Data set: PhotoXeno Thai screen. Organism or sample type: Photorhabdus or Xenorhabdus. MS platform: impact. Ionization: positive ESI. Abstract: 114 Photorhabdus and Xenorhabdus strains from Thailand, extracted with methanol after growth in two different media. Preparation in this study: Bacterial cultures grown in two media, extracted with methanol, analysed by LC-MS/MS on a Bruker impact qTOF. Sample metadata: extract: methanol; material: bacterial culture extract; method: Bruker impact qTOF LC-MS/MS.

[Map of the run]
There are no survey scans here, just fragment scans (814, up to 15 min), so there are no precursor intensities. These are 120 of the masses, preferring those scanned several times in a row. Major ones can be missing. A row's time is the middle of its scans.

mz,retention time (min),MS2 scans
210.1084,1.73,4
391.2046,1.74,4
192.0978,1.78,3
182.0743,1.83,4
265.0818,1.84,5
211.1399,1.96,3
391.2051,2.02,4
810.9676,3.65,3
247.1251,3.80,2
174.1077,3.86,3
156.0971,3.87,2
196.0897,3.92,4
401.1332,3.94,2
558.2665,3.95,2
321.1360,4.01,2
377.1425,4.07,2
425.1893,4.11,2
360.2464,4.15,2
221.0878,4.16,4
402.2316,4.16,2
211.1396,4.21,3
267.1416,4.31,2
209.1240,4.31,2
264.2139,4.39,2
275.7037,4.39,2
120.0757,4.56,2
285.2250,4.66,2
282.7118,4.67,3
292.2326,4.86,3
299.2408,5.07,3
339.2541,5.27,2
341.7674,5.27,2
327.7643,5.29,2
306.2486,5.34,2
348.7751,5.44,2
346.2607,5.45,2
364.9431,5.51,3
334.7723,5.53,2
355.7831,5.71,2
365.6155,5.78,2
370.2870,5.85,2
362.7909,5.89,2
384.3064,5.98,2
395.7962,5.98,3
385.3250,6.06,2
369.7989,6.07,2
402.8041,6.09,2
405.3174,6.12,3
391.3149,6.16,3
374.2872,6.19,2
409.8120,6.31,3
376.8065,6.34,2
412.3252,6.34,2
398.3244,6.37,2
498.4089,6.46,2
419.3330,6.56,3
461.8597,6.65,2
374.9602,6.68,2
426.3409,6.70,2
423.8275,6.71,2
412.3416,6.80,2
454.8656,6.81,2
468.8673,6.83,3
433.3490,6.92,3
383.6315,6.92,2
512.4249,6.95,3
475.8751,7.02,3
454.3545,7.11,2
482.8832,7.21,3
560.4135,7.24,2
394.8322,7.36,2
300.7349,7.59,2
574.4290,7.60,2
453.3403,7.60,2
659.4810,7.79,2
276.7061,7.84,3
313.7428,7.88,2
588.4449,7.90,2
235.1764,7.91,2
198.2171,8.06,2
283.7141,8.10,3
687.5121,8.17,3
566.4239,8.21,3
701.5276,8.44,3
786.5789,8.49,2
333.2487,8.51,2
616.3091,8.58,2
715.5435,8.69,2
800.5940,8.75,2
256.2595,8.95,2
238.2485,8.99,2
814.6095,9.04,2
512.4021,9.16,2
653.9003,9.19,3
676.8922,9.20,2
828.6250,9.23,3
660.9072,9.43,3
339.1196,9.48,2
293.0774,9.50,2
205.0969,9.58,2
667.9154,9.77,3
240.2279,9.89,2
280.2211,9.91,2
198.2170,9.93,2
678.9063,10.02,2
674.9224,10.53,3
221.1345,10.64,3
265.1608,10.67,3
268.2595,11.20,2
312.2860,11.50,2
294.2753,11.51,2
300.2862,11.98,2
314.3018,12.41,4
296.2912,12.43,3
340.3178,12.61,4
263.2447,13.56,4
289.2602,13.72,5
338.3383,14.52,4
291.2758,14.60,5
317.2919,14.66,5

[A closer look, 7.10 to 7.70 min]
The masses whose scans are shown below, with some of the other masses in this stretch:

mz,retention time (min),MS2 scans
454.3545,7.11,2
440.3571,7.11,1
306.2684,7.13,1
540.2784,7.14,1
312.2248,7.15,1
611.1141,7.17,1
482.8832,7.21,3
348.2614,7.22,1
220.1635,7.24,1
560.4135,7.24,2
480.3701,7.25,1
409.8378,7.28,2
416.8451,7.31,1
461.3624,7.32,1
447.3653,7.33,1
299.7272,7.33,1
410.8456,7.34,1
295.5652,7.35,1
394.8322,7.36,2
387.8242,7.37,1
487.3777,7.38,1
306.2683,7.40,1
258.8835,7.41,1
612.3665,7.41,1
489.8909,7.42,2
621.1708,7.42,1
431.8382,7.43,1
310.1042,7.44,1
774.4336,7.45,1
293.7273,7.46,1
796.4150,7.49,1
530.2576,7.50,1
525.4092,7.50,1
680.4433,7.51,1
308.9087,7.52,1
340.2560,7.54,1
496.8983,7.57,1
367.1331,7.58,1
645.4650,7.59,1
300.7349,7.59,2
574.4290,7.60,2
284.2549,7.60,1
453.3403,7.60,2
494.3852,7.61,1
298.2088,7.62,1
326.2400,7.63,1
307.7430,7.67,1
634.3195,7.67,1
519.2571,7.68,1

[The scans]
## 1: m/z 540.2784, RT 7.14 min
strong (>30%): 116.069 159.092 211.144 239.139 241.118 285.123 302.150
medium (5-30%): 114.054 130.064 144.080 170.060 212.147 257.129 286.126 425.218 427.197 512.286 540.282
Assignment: C28H38N5O6+; most likely C28H37N5O6 as [M+H]+. No structure assigned. Confidence 0.79.
Assigned peaks: 540.282 precursor; 512.286 C27H38N5O5+ (loss of CO); 425.218 C23H29N4O4+; 211.144 C11H19N2O2+; 170.060 C11H8NO+; 159.092 C10H11N2+; 144.080 C10H10N+; 130.064 C9H8N+; 116.069 C5H10NO2+; 114.054 C5H8NO2+

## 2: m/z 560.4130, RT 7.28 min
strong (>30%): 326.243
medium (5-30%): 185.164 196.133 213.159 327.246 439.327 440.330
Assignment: Tentatively CNC(C(=O)NC(C(=O)N(C)C(C(=O)N(C)C(C(=O)NCCc1ccccc1)C(C)C)C(C)C)C(C)C)C(C)C or a related isomer (C31H53N5O4, [M+H]+). Confidence 0.55. Class: Carboxylic acids and derivatives.
Assigned peaks: 213.159 C11H21N2O2+; 196.133 C11H18NO2+; 185.164 C10H21N2O+

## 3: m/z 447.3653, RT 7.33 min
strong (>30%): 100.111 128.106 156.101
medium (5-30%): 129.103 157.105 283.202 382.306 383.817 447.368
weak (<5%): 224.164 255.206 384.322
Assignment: Small ions: 100.111 C6H14N+. Formula candidates: C26H47N4O2+ 0.12.

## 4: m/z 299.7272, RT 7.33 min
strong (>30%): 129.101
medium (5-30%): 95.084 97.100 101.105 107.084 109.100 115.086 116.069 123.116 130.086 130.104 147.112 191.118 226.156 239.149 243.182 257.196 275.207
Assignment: Small ions: 97.100 C7H13+.

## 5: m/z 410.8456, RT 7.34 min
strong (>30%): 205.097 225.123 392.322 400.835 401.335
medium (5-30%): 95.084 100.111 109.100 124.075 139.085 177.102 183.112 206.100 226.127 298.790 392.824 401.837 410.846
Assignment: Small ions: 100.111 C6H14N+.

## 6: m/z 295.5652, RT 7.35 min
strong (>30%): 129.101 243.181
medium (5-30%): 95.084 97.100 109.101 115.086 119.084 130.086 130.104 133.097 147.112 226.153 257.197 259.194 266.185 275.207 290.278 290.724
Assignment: No annotation.

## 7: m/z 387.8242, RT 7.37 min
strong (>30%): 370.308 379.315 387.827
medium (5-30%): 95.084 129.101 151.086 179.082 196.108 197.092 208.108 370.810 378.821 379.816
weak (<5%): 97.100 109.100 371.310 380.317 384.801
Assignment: Small ions: 97.100 C7H13+.

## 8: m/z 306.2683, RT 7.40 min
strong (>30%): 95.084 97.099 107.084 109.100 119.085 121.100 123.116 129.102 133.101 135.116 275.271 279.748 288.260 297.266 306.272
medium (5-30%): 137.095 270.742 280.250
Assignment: Neutral losses: H2O to 288.260. Small ions: 97.099 C7H13+.

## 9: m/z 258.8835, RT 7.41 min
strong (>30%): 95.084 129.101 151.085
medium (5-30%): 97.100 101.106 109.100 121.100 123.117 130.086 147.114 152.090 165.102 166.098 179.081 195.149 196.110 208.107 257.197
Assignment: Not annotated.

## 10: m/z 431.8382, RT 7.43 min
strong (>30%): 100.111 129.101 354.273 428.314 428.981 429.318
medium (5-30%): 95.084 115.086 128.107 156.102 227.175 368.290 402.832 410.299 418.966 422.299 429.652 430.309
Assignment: Small ions: 115.086 C5H11N2O+, 100.111 C6H14N+.

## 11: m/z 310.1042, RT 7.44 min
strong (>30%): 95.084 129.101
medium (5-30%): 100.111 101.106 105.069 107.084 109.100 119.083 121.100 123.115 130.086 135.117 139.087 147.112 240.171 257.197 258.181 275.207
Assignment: Small ions: 135.117 C10H15+, 101.106 C5H13N2+, 100.111 C6H14N+.

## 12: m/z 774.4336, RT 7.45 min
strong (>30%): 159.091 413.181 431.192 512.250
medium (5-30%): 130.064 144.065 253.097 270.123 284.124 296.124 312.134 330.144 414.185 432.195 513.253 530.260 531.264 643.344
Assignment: C38H60N7O10+; most likely C38H59N7O10 as [M+H]+. No structure assigned. Confidence 0.80.
Assigned peaks: 159.091 C10H11N2+; 144.065 C6H10NO3+; 130.064 C9H8N+

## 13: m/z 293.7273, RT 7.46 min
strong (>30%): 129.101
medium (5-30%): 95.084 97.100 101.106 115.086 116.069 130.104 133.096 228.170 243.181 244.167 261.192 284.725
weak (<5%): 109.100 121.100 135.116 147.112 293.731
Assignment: No confident match or formula.

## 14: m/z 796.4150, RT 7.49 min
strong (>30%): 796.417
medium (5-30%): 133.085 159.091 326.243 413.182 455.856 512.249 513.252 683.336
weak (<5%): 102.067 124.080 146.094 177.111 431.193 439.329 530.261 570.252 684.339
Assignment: Elutes with scan 12, and together they fit one molecule, C38H59N7O10, as [M+H]+ there and [M+Na]+ here. The ion is then C38H59N7NaO10+.
Assigned peaks: 796.417 precursor; 159.091 C10H11N2+

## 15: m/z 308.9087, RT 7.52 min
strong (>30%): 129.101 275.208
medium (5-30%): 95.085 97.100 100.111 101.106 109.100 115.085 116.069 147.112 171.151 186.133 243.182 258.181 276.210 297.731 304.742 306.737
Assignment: Small ions: 101.106 C5H13N2+, 100.111 C6H14N+, 97.100 C7H13+.

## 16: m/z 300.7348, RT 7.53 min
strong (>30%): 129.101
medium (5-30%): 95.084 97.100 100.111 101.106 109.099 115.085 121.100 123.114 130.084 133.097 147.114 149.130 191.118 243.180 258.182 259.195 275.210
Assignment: Small ions: 100.111 C6H14N+, 97.100 C7H13+.

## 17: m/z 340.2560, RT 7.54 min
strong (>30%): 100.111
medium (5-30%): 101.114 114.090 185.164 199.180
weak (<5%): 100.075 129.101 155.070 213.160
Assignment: Tentative composition C18H34N3O3+. Possibly formed in the source. Confidence 0.89.
Assigned peaks: 199.180 C11H23N2O+; 185.164 C10H21N2O+; 155.070 C8H11O3+; 114.090 C6H12NO+; 100.111 C6H14N+; 100.075 C5H10NO+

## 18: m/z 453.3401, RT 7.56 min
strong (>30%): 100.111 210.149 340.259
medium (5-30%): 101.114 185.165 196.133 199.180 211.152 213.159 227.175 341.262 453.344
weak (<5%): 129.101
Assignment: Small ions: 100.111 C6H14N+. Formula candidates: C24H45N4O4+ 0.09.

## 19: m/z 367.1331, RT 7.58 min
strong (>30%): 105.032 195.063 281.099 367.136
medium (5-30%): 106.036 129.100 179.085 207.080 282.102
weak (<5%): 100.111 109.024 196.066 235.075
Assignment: Tentative composition C16H24NaO8+. Confidence 0.81.
Assigned peaks: 367.136 precursor; 235.075 C7H16NaO7+; 207.080 C15H11O+; 179.085 C14H11+; 109.024 C4H6NaO2+

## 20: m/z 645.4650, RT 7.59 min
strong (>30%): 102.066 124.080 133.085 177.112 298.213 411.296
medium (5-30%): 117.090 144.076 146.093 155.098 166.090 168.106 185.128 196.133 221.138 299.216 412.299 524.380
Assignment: C35H61N6O5+; most likely C35H60N6O5 as [M+H]+. No structure assigned. Confidence 0.78.
Structure candidates for C35H60N6O5 [M+H]+, most likely first: 0.14 CNC(C)C(=O)NC(C(=O)N(C)C(C(=O)N(C)C(C(=O)N(C)C(C(=O)NCCc1ccccc1)C(C)C)C(C)C)C(C)C)C(C)C (in silico); 0.86 something else
Assigned peaks: 196.133 C11H18NO2+; 185.128 C9H17N2O2+; 144.076 C5H10N3O2+; 117.090 C6H13O2+; 102.066 C3H8N3O+

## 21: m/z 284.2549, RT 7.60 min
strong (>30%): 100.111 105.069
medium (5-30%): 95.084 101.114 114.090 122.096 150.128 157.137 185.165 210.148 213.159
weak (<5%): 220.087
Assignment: Small ions: 100.111 C6H14N+. Formula candidates: C17H34NO2+ 0.45.

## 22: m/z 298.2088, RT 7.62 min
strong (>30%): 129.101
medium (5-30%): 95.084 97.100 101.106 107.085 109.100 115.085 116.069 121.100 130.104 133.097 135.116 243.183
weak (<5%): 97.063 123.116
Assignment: Small ions: 116.069 C5H10NO2+, 115.085 C5H11N2O+, 101.106 C5H13N2+, 97.100 C7H13+. Formula candidates: C15H28N3O3+ 0.11.

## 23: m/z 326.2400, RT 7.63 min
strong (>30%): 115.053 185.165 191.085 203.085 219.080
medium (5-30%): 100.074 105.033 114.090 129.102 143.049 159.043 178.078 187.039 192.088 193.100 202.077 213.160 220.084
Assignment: Tentative composition C17H32N3O3+. Possibly formed in the source. Some main peaks are unassigned, so the spectrum may be mixed.

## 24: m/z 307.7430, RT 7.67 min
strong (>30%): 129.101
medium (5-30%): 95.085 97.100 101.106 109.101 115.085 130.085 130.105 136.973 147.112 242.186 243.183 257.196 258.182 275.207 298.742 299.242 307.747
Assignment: Small ions: 101.106 C5H13N2+, 97.100 C7H13+.

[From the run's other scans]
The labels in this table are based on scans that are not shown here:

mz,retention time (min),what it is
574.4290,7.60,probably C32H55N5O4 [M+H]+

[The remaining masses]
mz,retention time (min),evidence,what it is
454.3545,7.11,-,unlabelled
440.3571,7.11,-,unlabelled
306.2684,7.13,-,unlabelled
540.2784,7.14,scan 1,probably C28H37N5O6 [M+H]+
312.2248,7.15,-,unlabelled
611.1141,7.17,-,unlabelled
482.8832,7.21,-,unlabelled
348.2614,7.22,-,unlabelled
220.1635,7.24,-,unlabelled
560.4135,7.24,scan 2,"tentatively CNC(C(=O)NC(C(=O)N(C)C(C(=O)N(C)C(C(=O)NCCc1ccccc1)C(C)C)C(C)C)C(C)C)C(C)C or an isomer, C31H53N5O4 [M+H]+"
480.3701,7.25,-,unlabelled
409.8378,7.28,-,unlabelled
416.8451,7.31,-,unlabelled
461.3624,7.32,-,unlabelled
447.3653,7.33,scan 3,unlabelled
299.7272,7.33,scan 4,unlabelled
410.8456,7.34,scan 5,unlabelled
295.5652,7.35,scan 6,unlabelled
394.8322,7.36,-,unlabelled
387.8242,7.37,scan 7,unlabelled
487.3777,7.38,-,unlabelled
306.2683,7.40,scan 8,unlabelled
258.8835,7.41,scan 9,unlabelled
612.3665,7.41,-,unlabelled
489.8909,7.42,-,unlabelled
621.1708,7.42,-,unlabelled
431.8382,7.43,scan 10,unlabelled
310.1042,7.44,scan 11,unlabelled
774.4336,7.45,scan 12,probably C38H59N7O10 [M+H]+
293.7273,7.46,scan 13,unlabelled
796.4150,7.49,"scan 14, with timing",probably [M+Na]+ of the molecule that gives 774.4336 (C38H59N7O10)
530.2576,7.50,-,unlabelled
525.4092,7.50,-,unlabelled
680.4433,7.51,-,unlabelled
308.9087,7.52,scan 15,unlabelled
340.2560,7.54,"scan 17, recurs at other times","tentatively C18H34N3O3+ (perhaps background, or a peak's tail)"
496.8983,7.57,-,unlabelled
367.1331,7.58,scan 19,tentatively C16H24NaO8+
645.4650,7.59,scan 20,probably C35H60N6O5 [M+H]+
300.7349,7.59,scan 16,unlabelled
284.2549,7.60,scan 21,unlabelled
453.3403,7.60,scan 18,unlabelled
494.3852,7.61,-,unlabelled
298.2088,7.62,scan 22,unlabelled
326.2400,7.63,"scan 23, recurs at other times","tentatively C17H32N3O3+ (the spectrum may be mixed) (perhaps background, or a peak's tail)"
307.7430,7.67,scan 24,unlabelled
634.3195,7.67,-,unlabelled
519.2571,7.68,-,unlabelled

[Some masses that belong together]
- At 7.45 min, 2 masses probably come from one molecule, C38H59N7O10: 774.4336 [M+H]+ and 796.4150 [M+Na]+.